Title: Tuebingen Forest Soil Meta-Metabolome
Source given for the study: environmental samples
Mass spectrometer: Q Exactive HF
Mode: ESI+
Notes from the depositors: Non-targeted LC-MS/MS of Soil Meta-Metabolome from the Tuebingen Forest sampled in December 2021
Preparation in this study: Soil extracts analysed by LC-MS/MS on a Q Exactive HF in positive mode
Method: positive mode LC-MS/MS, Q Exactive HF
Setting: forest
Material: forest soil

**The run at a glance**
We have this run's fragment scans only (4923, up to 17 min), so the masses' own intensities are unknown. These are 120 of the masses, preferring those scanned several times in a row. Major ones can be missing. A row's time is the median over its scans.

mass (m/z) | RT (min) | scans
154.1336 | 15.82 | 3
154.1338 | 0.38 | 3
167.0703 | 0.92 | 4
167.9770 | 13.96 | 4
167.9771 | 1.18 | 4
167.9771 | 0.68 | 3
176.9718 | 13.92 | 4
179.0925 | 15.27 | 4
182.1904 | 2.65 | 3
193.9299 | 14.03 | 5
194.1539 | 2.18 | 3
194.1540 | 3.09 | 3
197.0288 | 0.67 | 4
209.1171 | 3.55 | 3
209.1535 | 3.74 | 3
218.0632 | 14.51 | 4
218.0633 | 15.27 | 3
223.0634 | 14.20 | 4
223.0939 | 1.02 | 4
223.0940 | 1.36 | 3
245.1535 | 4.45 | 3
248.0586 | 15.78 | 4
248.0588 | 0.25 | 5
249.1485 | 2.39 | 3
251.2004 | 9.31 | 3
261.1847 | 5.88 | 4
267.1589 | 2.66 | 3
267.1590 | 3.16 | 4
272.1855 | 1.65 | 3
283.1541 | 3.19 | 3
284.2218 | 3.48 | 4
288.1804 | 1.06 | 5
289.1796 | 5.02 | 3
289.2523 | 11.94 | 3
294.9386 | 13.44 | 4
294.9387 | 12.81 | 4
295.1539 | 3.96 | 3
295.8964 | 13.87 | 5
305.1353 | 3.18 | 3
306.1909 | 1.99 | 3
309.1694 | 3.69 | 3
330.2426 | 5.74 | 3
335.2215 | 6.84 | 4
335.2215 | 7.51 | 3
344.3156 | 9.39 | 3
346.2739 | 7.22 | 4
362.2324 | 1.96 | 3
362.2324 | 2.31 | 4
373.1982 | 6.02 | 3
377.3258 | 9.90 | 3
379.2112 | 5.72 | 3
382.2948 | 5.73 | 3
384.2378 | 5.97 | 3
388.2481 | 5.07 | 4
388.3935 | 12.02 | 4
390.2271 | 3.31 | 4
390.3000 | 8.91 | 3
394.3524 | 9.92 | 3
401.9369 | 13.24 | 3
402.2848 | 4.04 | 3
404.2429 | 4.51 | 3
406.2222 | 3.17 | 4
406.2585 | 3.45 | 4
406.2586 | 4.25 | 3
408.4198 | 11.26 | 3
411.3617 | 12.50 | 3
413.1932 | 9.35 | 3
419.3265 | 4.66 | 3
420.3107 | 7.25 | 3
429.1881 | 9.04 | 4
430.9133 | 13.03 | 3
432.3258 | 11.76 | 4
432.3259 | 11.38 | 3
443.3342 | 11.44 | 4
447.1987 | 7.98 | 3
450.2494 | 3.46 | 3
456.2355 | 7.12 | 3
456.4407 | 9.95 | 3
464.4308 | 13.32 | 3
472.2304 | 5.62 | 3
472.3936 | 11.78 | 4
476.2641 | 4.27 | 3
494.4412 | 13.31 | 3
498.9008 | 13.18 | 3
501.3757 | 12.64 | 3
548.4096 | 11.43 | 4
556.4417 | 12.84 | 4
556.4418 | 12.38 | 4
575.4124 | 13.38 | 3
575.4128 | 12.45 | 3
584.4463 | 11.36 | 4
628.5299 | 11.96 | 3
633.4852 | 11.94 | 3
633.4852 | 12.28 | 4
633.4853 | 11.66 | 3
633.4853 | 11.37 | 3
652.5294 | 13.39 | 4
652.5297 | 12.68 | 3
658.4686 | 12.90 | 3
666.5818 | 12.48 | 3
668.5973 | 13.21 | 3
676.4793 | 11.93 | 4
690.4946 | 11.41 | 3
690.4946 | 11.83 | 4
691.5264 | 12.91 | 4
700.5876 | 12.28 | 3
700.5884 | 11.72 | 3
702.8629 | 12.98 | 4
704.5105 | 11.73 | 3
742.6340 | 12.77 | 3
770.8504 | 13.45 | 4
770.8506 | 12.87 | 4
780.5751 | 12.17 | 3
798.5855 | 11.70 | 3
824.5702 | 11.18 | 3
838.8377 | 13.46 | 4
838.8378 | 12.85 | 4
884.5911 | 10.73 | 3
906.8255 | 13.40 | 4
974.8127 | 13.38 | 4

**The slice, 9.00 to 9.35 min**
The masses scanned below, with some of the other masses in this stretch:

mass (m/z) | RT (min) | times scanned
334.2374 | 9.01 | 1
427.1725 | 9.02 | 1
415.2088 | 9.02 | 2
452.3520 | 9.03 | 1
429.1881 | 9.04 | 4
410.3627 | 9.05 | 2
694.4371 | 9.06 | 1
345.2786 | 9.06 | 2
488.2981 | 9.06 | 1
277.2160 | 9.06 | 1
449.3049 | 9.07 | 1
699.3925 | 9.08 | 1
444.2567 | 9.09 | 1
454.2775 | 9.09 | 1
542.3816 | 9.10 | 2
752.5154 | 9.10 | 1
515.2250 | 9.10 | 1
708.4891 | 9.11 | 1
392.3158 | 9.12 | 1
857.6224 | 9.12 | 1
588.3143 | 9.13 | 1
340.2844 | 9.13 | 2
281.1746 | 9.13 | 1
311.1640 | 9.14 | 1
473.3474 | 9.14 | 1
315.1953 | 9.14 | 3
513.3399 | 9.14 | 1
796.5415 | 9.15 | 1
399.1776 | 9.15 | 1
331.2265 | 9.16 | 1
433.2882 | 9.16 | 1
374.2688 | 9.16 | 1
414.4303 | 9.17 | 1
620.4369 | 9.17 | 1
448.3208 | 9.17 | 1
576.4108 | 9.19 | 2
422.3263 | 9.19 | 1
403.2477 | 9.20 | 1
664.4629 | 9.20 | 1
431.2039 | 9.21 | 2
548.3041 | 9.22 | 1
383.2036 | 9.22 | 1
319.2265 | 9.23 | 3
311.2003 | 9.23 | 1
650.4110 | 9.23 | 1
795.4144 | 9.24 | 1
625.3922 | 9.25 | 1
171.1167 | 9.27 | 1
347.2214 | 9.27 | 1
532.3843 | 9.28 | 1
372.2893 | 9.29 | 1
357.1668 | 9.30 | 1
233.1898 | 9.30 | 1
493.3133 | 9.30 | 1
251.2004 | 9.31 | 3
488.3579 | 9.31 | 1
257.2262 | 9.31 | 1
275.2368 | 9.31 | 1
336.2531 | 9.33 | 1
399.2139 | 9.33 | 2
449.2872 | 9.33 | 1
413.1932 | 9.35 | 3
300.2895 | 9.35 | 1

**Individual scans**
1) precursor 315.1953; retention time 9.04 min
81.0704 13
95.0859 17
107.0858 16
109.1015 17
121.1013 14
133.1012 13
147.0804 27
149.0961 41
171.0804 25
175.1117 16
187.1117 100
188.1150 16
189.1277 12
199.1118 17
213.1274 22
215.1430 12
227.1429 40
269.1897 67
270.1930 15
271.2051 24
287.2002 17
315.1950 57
Composition C20H27O3+; not identified further. Confidence 1.00. Class: Prenol lipids.
Peak formulas, by exact mass:
m/z 81.0704 C6H9+
m/z 95.0859 C7H11+
m/z 107.0858 C8H11+
m/z 109.1015 C8H13+
m/z 149.0961 C10H13O+
m/z 171.0804 C12H11O+
m/z 175.1117 C12H15O+
m/z 187.1117 C13H15O+
m/z 189.1277 C13H17O+
m/z 199.1118 C14H15O+
m/z 213.1274 C15H17O+
m/z 215.1430 C15H19O+
m/z 227.1429 C16H19O+ loss of C4H8O2
m/z 269.1897 C19H25O+ loss of CH2O2
m/z 271.2051 C19H27O+ loss of CO2
m/z 287.2002 C19H27O2+ loss of CO
m/z 315.1950 C20H27O3+ precursor

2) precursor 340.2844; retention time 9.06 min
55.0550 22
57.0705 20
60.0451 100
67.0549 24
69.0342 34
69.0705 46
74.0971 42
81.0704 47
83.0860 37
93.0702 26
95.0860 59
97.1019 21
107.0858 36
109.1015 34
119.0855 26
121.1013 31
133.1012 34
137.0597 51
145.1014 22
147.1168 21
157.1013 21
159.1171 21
Composition C20H38NO3+; not identified further. Confidence 1.00.
Peak formulas, by exact mass:
m/z 55.0550 C4H7+
m/z 57.0705 C4H9+
m/z 67.0549 C5H7+
m/z 69.0342 C4H5O+
m/z 69.0705 C5H9+
m/z 81.0704 C6H9+
m/z 83.0860 C6H11+
m/z 93.0702 C7H9+
m/z 95.0860 C7H11+
m/z 97.1019 C7H13+
m/z 107.0858 C8H11+
m/z 109.1015 C8H13+
m/z 119.0855 C9H11+
m/z 137.0597 C8H9O2+

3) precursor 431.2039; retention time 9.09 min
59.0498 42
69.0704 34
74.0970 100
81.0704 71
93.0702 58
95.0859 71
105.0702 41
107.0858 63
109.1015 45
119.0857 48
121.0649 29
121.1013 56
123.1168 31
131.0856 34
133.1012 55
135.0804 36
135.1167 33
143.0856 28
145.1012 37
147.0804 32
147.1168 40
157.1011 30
Ion formula probably C22H32NaO7+. This ion alone may not settle the call. Confidence 0.76.
Peak formulas, by exact mass:
m/z 59.0498 C3H7O+
m/z 69.0704 C5H9+
m/z 81.0704 C6H9+
m/z 93.0702 C7H9+
m/z 95.0859 C7H11+
m/z 105.0702 C8H9+
m/z 107.0858 C8H11+
m/z 109.1015 C8H13+
m/z 119.0857 C9H11+
m/z 121.0649 C8H9O+
m/z 135.0804 C9H11O+
m/z 143.0856 C11H11+

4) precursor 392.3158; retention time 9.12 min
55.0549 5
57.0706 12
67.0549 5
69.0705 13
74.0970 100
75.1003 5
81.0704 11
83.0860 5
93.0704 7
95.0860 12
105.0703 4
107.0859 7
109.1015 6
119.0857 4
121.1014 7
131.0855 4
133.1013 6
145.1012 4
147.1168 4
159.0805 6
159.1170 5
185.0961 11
Composition C24H42NO3+; not identified further. Confidence 0.98.
Peak formulas, by exact mass:
m/z 55.0549 C4H7+
m/z 57.0706 C4H9+
m/z 67.0549 C5H7+
m/z 69.0705 C5H9+
m/z 81.0704 C6H9+
m/z 83.0860 C6H11+
m/z 93.0704 C7H9+
m/z 95.0860 C7H11+
m/z 105.0703 C8H9+
m/z 107.0859 C8H11+
m/z 109.1015 C8H13+
m/z 119.0857 C9H11+
m/z 159.0805 C11H11O+
m/z 185.0961 C13H13O+

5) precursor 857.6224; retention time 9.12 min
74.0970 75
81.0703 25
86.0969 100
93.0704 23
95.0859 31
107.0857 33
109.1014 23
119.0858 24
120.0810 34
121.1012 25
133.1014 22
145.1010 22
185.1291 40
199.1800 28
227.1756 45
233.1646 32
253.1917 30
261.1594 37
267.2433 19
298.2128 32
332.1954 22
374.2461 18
Low-mass fragments fit 120.0810 C8H10N+, 119.0858 C9H11+, 109.1014 C8H13+, 107.0857 C8H11+, 95.0859 C7H11+, 93.0704 C7H9+, 86.0969 C5H12N+, 81.0703 C6H9+, 74.0970 C4H12N+. Possible markers: 120.0810 (phenylalanine immonium), 86.0969 (leucine or isoleucine immonium).

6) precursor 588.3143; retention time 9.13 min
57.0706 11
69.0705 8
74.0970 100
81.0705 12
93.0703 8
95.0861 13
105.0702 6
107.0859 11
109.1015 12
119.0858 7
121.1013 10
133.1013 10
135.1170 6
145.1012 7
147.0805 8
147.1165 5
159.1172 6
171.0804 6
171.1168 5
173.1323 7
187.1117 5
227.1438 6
Low-mass fragments fit 171.0804 C12H11O+, 119.0858 C9H11+, 109.1015 C8H13+, 107.0859 C8H11+, 105.0702 C8H9+, 95.0861 C7H11+, 93.0703 C7H9+, 81.0705 C6H9+, 74.0970 C4H12N+. Candidate ion formulas, none certain: C25H51NO12P+ 0.39.

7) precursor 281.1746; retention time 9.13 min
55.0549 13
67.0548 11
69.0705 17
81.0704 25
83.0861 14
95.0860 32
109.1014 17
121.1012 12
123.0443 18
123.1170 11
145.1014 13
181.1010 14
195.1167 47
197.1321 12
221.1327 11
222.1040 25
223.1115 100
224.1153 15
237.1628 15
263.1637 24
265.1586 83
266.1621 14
Composition C16H25O4+; not identified further. Confidence 0.98.
Peak formulas, by exact mass:
m/z 55.0549 C4H7+
m/z 67.0548 C5H7+
m/z 69.0705 C5H9+
m/z 81.0704 C6H9+
m/z 83.0861 C6H11+
m/z 95.0860 C7H11+
m/z 109.1014 C8H13+
m/z 123.0443 C7H7O2+
m/z 181.1010 C14H13+
m/z 195.1167 C15H15+
m/z 197.1321 C15H17+
m/z 263.1637 C16H23O3+ loss of H2O

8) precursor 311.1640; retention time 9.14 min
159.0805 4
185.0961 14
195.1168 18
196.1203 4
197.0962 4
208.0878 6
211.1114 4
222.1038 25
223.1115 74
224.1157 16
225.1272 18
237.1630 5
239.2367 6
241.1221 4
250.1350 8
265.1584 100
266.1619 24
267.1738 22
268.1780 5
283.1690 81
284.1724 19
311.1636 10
Composition C20H23O3+; not identified further. Confidence 0.97.
Peak formulas, by exact mass:
m/z 185.0961 C13H13O+
m/z 195.1168 C15H15+
m/z 222.1038 C16H14O+•
m/z 223.1115 C16H15O+ loss of C4H8O2
m/z 225.1272 C16H17O+ loss of C4H6O2
m/z 265.1584 C19H21O+ loss of CH2O2
m/z 267.1738 C19H23O+ loss of CO2
m/z 283.1690 C19H23O2+ loss of CO
m/z 311.1636 C20H23O3+ precursor

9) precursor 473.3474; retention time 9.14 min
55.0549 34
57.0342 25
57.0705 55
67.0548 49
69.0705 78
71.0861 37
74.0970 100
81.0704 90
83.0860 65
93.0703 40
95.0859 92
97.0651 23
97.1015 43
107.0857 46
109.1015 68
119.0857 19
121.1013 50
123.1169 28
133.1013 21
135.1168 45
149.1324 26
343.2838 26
Low-mass fragments fit 149.1324 C11H17+, 119.0857 C9H11+, 109.1015 C8H13+, 107.0857 C8H11+, 97.1015 C7H13+, 97.0651 C6H9O+, 95.0859 C7H11+, 93.0703 C7H9+, 83.0860 C6H11+, 81.0704 C6H9+, 74.0970 C4H12N+, 71.0861 C5H11+.

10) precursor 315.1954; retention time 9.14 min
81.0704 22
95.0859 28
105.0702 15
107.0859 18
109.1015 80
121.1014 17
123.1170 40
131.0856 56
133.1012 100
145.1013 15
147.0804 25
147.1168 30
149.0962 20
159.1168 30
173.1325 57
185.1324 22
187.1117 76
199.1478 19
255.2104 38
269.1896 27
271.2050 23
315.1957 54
Composition C20H27O3+; not identified further. Confidence 1.00. Class: Prenol lipids.
Peak formulas, by exact mass:
m/z 81.0704 C6H9+
m/z 95.0859 C7H11+
m/z 105.0702 C8H9+
m/z 107.0859 C8H11+
m/z 109.1015 C8H13+
m/z 149.0962 C10H13O+
m/z 185.1324 C14H17+
m/z 187.1117 C13H15O+
m/z 199.1478 C15H19+
m/z 269.1896 C19H25O+ loss of CH2O2
m/z 315.1957 C20H27O3+ precursor

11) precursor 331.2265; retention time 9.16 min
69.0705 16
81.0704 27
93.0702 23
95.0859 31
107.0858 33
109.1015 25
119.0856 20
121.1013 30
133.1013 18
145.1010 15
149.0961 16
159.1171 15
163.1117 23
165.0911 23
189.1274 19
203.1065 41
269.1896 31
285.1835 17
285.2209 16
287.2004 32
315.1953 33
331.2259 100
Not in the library, but it fragments like 9-hydroxy-1,4a-dimethyl-7-propan-2-yl-2,3,4,9,10,10a-hexahydrophenanthrene-1-carboxylic acid (CC(C)c1ccc2c(c1)C(O)CC1C(C)(C(=O)O)CCCC21C) offset by +14.0157 = +CH2. So [M+H]+ of C21H30O3. Treat the relationship as a lead only.
Peak formulas, by exact mass:
m/z 69.0705 C5H9+
m/z 81.0704 C6H9+
m/z 93.0702 C7H9+
m/z 95.0859 C7H11+
m/z 107.0858 C8H11+
m/z 109.1015 C8H13+
m/z 119.0856 C9H11+
m/z 149.0961 C10H13O+
m/z 163.1117 C11H15O+
m/z 189.1274 C13H17O+
m/z 269.1896 C19H25O+ loss of C2H6O2
m/z 285.2209 C20H29O+ loss of CH2O2
m/z 315.1953 C20H27O3+ loss of CH4
m/z 331.2259 C21H31O3+ precursor

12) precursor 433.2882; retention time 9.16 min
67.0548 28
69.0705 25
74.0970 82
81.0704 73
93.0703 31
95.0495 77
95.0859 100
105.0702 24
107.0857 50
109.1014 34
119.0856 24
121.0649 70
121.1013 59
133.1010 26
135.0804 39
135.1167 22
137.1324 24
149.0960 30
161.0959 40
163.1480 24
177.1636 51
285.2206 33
Candidate ion formulas, none certain: C25H41N2O2S+ 0.73. The first would be C25H40N2O2S as [M+H]+. Assuming C25H41N2O2S+: fragments: 177.1636 C13H21+, 163.1480 C12H19+, 161.0959 C11H13O+, 149.0960 C10H13O+, 137.1324 C10H17+, 135.0804 C9H11O+, 121.0649 C8H9O+, 119.0856 C9H11+, 109.1014 C8H13+, 107.0857 C8H11+, 105.0702 C8H9+, 95.0859 C7H11+, 95.0495 C6H7O+, 93.0703 C7H9+, 81.0704 C6H9+, 74.0970 C4H12N+, 69.0705 C5H9+, 67.0548 C5H7+.

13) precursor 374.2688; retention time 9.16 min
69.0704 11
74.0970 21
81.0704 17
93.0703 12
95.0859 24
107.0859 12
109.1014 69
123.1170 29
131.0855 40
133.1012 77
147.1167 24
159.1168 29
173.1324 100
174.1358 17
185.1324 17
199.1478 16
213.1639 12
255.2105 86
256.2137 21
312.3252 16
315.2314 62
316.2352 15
Level 3: related to the [M+CH3CN+H]+ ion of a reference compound, C=CC1(C)C=C2C(O)CC3C(C)(C(=O)O)CCCC3(C)C2CC1, with +CH2 (+14.0157 Da). Ion C23H36NO3+, neutral C21H32O3. The scaffold is a hypothesis.
Peak formulas, by exact mass:
m/z 81.0704 C6H9+
m/z 93.0703 C7H9+
m/z 95.0859 C7H11+
m/z 107.0859 C8H11+
m/z 109.1014 C8H13+
m/z 185.1324 C14H17+
m/z 199.1478 C15H19+
m/z 213.1639 C16H21+
m/z 255.2105 C19H27+
m/z 315.2314 C21H31O2+ loss of C2H5NO

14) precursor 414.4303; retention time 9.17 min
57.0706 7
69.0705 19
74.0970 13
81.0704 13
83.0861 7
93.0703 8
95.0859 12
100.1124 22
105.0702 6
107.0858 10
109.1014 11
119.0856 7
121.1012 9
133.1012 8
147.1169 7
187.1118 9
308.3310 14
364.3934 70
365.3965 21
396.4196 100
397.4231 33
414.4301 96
Ion formula probably C26H56NO2+. Confidence 0.82.
Peak formulas, by exact mass:
m/z 57.0706 C4H9+
m/z 69.0705 C5H9+
m/z 74.0970 C4H12N+
m/z 81.0704 C6H9+
m/z 83.0861 C6H11+
m/z 93.0703 C7H9+
m/z 95.0859 C7H11+
m/z 100.1124 C6H14N+
m/z 107.0858 C8H11+
m/z 109.1014 C8H13+
m/z 364.3934 C25H50N+
m/z 396.4196 C26H54NO+ loss of H2O
m/z 414.4301 C26H56NO2+ precursor

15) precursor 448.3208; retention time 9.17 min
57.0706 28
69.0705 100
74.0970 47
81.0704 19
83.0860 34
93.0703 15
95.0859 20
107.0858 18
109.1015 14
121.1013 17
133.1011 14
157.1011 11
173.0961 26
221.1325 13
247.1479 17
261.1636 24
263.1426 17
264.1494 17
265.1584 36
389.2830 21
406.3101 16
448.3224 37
Losses from the precursor: C2H2O to 406.3101. Low-mass fragments fit 109.1015 C8H13+, 107.0858 C8H11+, 95.0859 C7H11+, 93.0703 C7H9+, 83.0860 C6H11+, 81.0704 C6H9+, 74.0970 C4H12N+.

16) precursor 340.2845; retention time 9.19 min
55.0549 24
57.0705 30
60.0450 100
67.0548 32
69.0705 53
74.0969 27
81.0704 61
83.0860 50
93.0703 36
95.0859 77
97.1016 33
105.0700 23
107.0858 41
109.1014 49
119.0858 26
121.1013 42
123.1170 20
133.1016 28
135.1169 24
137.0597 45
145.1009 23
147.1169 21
Composition C20H38NO3+; not identified further. Confidence 1.00.
Peak formulas, by exact mass:
m/z 55.0549 C4H7+
m/z 57.0705 C4H9+
m/z 60.0450 C2H6NO+
m/z 67.0548 C5H7+
m/z 69.0705 C5H9+
m/z 74.0969 C4H12N+
m/z 81.0704 C6H9+
m/z 83.0860 C6H11+
m/z 93.0703 C7H9+
m/z 95.0859 C7H11+
m/z 97.1016 C7H13+
m/z 105.0700 C8H9+
m/z 107.0858 C8H11+
m/z 109.1014 C8H13+
m/z 119.0858 C9H11+
m/z 137.0597 C8H9O2+

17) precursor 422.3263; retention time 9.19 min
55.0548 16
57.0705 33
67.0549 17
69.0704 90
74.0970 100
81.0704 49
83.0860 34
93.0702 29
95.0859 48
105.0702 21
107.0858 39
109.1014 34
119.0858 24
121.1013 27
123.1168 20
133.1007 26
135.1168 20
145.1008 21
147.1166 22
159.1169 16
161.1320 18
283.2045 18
Composition C25H44NO4+; not identified further. Confidence 1.00.
Peak formulas, by exact mass:
m/z 55.0548 C4H7+
m/z 57.0705 C4H9+
m/z 67.0549 C5H7+
m/z 69.0704 C5H9+
m/z 81.0704 C6H9+
m/z 83.0860 C6H11+
m/z 93.0702 C7H9+
m/z 95.0859 C7H11+
m/z 105.0702 C8H9+
m/z 107.0858 C8H11+
m/z 109.1014 C8H13+
m/z 119.0858 C9H11+
m/z 161.1320 C12H17+

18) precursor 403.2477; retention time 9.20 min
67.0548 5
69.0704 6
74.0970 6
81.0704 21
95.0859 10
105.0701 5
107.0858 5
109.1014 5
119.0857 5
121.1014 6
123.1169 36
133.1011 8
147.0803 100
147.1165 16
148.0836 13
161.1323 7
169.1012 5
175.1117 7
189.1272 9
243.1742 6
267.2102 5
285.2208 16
Likely formula C24H34O5 ([M+H]+, ion C24H35O5+). Confidence 0.93. Class: Prenol lipids.
Peak formulas, by exact mass:
m/z 67.0548 C5H7+
m/z 69.0704 C5H9+
m/z 81.0704 C6H9+
m/z 95.0859 C7H11+
m/z 105.0701 C8H9+
m/z 107.0858 C8H11+
m/z 109.1014 C8H13+
m/z 119.0857 C9H11+
m/z 161.1323 C12H17+
m/z 169.1012 C13H13+
m/z 175.1117 C12H15O+
m/z 189.1272 C13H17O+
m/z 243.1742 C17H23O+
m/z 267.2102 C20H27+
m/z 285.2208 C20H29O+

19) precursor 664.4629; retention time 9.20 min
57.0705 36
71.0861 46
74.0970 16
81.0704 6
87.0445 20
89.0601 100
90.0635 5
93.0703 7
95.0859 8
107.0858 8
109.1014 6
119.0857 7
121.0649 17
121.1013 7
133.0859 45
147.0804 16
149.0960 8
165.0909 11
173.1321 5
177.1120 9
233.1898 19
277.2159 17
Composition C34H66NO11+; not identified further. Confidence 0.98.
Peak formulas, by exact mass:
m/z 57.0705 C4H9+
m/z 71.0861 C5H11+
m/z 81.0704 C6H9+
m/z 87.0445 C4H7O2+
m/z 89.0601 C4H9O2+
m/z 93.0703 C7H9+
m/z 95.0859 C7H11+
m/z 107.0858 C8H11+
m/z 109.1014 C8H13+
m/z 119.0857 C9H11+
m/z 121.0649 C8H9O+
m/z 149.0960 C10H13O+
m/z 165.0909 C10H13O2+
m/z 177.1120 C8H17O4+
m/z 233.1898 C16H25O+
m/z 277.2159 C18H29O2+

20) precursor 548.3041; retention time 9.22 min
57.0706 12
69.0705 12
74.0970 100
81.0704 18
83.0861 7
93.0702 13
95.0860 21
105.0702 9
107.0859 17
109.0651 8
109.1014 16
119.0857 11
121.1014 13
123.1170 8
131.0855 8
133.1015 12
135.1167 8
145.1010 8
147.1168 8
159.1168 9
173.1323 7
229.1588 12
Ion formula probably C26H46NO11+. Confidence 0.65.
Peak formulas, by exact mass:
m/z 57.0706 C4H9+
m/z 69.0705 C5H9+
m/z 81.0704 C6H9+
m/z 83.0861 C6H11+
m/z 93.0702 C7H9+
m/z 95.0860 C7H11+
m/z 105.0702 C8H9+
m/z 107.0859 C8H11+
m/z 109.0651 C7H9O+
m/z 109.1014 C8H13+
m/z 119.0857 C9H11+
m/z 229.1588 C16H21O+

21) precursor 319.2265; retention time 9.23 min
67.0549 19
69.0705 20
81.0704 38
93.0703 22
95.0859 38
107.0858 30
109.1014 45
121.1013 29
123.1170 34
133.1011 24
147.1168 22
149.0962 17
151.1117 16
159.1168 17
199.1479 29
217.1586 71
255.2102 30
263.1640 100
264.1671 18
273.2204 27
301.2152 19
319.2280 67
Composition C20H31O3+; not identified further. Confidence 1.00. Class: Prenol lipids.
Peak formulas, by exact mass:
m/z 67.0549 C5H7+
m/z 69.0705 C5H9+
m/z 81.0704 C6H9+
m/z 93.0703 C7H9+
m/z 95.0859 C7H11+
m/z 107.0858 C8H11+
m/z 109.1014 C8H13+
m/z 149.0962 C10H13O+
m/z 151.1117 C10H15O+
m/z 199.1479 C15H19+
m/z 217.1586 C15H21O+
m/z 255.2102 C19H27+ loss of CH2O2 + H2O
m/z 263.1640 C16H23O3+ loss of C4H8
m/z 319.2280 C20H31O3+ precursor

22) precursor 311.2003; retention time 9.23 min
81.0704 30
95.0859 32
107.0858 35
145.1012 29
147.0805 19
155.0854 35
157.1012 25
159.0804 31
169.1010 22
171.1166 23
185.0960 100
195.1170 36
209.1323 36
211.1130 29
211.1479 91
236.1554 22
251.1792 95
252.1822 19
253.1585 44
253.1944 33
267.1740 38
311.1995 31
Composition C21H27O2+; not identified further. Confidence 0.99.
Peak formulas, by exact mass:
m/z 81.0704 C6H9+
m/z 95.0859 C7H11+
m/z 107.0858 C8H11+
m/z 155.0854 C12H11+
m/z 159.0804 C11H11O+
m/z 169.1010 C13H13+
m/z 185.0960 C13H13O+
m/z 195.1170 C15H15+
m/z 209.1323 C16H17+
m/z 211.1130 C15H15O+
m/z 211.1479 C16H19+
m/z 236.1554 C18H20+•
m/z 251.1792 C19H23+ loss of C2H4O2
m/z 253.1585 C18H21O+ loss of C3H6O
m/z 267.1740 C19H23O+ loss of C2H4O
m/z 311.1995 C21H27O2+ precursor
Candidates, with the chance of each:
7% methyl 7-oxodehydroabietate, COC(=O)C1(C)CCCC2(C)c3ccc(C(C)C)cc3C(=O)CC12 as [M+H-H2O]+
4% COC(=O)C1(C)CCCC2(C)c3ccc(C(C)(C)OO)cc3CCC12 as [M+H-2H2O]+
89% none of these

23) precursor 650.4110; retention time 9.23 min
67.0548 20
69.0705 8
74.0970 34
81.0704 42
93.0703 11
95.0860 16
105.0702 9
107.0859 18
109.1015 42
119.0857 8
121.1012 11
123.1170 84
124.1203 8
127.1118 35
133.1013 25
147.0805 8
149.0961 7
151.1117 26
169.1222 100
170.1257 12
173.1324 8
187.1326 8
Candidate ion formulas, none certain: C32H60NO12+ 0.61. Assuming C32H60NO12+: assigned product ions: 187.1326 C10H19O3+, 169.1222 C10H17O2+, 151.1117 C10H15O+, 149.0961 C10H13O+, 127.1118 C8H15O+, 119.0857 C9H11+, 109.1015 C8H13+, 107.0859 C8H11+, 105.0702 C8H9+, 95.0860 C7H11+, 93.0703 C7H9+, 81.0704 C6H9+, 69.0705 C5H9+, 67.0548 C5H7+.

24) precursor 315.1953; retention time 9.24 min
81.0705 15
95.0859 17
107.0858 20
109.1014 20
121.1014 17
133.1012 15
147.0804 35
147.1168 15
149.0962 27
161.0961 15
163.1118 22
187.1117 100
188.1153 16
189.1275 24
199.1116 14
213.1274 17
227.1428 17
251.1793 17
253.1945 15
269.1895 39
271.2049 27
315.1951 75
Likely CC(C)c1ccc2c(c1)C(=O)CC1C(C)(C(=O)O)CCCC21C or a close isomer (C20H26O3, [M+H]+). Confidence 0.75. Class: Prenol lipids.
Peak formulas, by exact mass:
m/z 81.0705 C6H9+
m/z 95.0859 C7H11+
m/z 107.0858 C8H11+
m/z 109.1014 C8H13+
m/z 149.0962 C10H13O+
m/z 161.0961 C11H13O+
m/z 163.1118 C11H15O+
m/z 187.1117 C13H15O+
m/z 189.1275 C13H17O+
m/z 199.1116 C14H15O+
m/z 213.1274 C15H17O+
m/z 227.1428 C16H19O+ loss of C4H8O2
m/z 251.1793 C19H23+ loss of CH2O2 + H2O
m/z 253.1945 C19H25+ loss of CH2O3
m/z 269.1895 C19H25O+ loss of CH2O2
m/z 315.1951 C20H27O3+ precursor
Candidates for C20H26O3 [M+H]+, with the chance of each:
13% CC(C)c1ccc2c(c1)C(=O)CC1C(C)(C(=O)O)CCCC21C
4% 12-Oxograndiflorenic acid, C=C1CC23CCC4C(C)(C(=O)O)CCCC4(C)C2=CC(=O)C1C3
4% CC(C)c1ccc2c(c1)C(=O)CC1C(C)(OC=O)CCCC21C
3% CC(C)c1ccc2c(c1)C(=O)CC1(C)C(C(=O)O)CCCC21C
76% none of these

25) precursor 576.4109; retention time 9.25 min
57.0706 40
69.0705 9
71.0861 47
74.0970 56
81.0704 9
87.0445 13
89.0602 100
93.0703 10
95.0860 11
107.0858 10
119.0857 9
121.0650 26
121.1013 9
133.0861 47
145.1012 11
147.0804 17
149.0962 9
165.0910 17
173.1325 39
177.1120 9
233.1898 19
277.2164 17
Composition C30H58NO9+; not identified further. This scan alone may not settle the call. Confidence 0.97.
Peak formulas, by exact mass:
m/z 57.0706 C4H9+
m/z 69.0705 C5H9+
m/z 71.0861 C5H11+
m/z 81.0704 C6H9+
m/z 87.0445 C4H7O2+
m/z 89.0602 C4H9O2+
m/z 93.0703 C7H9+
m/z 95.0860 C7H11+
m/z 107.0858 C8H11+
m/z 119.0857 C9H11+
m/z 121.0650 C8H9O+
m/z 149.0962 C10H13O+
m/z 165.0910 C10H13O2+
m/z 177.1120 C8H17O4+
m/z 233.1898 C16H25O+
m/z 277.2164 C18H29O2+

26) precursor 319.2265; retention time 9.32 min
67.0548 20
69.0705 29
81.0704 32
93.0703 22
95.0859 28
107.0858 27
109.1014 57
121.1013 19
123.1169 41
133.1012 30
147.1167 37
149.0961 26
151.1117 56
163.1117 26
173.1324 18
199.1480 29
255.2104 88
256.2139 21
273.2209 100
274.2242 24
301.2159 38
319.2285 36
Likely formula C20H30O3 ([M+H]+, ion C20H31O3+). Confidence 0.81. Class: Prenol lipids.
Peak formulas, by exact mass:
m/z 67.0548 C5H7+
m/z 69.0705 C5H9+
m/z 81.0704 C6H9+
m/z 93.0703 C7H9+
m/z 95.0859 C7H11+
m/z 107.0858 C8H11+
m/z 109.1014 C8H13+
m/z 149.0961 C10H13O+
m/z 151.1117 C10H15O+
m/z 163.1117 C11H15O+
m/z 199.1480 C15H19+
m/z 255.2104 C19H27+ loss of CH2O2 + H2O
m/z 273.2209 C19H29O+ loss of CH2O2
m/z 301.2159 C20H29O2+ loss of H2O
m/z 319.2285 C20H31O3+ precursor
Candidates, with the chance of each:
12% Isosteviol, CC12CCC3C(CCC4C(C)(C(=O)O)CCCC34C)(CC1=O)C2 as [M+H]+
9% Steviol, C=C1CC23CCC4C(C)(C(=O)O)CCCC4(C)C2CCC1(O)C3 as [M+H]+
7% C=C1CCC2C(C)(C(=O)O)CCCC2(C)C1CCC(=CCO)CO as [M+H-H2O]+
5% CC(C)C1=CC2(O)CCC3C(C)(C)CCCC34C(=O)OC24CC1 as [M+H]+
67% none of these

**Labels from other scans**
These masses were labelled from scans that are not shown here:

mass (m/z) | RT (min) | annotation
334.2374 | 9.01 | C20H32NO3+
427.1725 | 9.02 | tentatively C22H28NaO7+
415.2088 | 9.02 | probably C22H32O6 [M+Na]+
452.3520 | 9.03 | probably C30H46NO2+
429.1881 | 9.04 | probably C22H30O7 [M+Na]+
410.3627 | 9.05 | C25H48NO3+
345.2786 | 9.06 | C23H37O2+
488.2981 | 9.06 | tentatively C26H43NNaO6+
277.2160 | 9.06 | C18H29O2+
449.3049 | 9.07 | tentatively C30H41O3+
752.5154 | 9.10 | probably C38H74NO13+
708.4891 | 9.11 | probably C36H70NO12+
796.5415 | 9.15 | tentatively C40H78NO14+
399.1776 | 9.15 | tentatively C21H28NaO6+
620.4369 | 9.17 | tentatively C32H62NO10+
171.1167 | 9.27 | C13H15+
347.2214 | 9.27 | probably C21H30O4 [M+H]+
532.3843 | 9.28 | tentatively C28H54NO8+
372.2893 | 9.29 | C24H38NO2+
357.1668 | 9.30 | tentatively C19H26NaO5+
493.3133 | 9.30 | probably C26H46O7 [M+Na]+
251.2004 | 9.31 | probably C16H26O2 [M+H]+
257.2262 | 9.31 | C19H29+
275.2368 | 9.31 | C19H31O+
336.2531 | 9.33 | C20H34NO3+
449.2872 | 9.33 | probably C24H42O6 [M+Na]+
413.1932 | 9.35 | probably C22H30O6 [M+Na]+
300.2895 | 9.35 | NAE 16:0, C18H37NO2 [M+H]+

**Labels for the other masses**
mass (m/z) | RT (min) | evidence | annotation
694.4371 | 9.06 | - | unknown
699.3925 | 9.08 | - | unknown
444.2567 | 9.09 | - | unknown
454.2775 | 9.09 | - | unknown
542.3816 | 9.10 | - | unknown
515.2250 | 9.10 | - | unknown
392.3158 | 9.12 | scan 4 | C24H42NO3+
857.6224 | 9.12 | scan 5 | unknown
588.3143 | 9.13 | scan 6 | unknown
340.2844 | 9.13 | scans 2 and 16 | C20H38NO3+
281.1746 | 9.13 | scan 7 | C16H25O4+
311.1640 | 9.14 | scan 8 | C20H23O3+
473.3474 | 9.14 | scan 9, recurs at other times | unknown (perhaps background, or a peak's tail)
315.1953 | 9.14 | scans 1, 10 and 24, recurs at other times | likely CC(C)c1ccc2c(c1)C(=O)CC1C(C)(C(=O)O)CCCC21C or an isomer, C20H26O3 [M+H]+ (perhaps background, or a peak's tail)
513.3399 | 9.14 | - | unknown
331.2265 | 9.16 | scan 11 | probably C21H30O3 [M+H]+
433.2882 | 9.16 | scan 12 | unknown
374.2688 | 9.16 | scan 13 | probably C21H32O3 [M+CH3CN+H]+
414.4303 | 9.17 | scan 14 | tentatively C26H56NO2+
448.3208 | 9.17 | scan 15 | unknown
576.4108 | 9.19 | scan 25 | probably C30H58NO9+
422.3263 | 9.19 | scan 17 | C25H44NO4+
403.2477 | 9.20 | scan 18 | probably C24H34O5 [M+H]+
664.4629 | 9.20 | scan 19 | C34H66NO11+
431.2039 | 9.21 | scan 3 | tentatively C22H32NaO7+
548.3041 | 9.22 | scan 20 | tentatively C26H46NO11+
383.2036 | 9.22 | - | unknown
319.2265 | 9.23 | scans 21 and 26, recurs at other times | probably C20H30O3 [M+H]+ (perhaps background, or a peak's tail)
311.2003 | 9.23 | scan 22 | C21H27O2+
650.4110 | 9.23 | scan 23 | unknown
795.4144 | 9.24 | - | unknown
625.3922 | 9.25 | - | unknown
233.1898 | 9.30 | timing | probably [M+H-H2O]+ of the molecule that gives 251.2004 (C16H26O2)
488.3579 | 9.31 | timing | probably [M+NH4]+ of the molecule that gives 493.3133 (C26H46O7)
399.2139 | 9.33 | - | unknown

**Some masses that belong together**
- At 9.30 min, 2 masses probably come from one molecule, C26H46O7: 493.3133 [M+Na]+ and 488.3579 [M+NH4]+.
- At 9.31 min, 2 masses probably come from one molecule, C16H26O2: 251.2004 [M+H]+ and 233.1898 [M+H-H2O]+.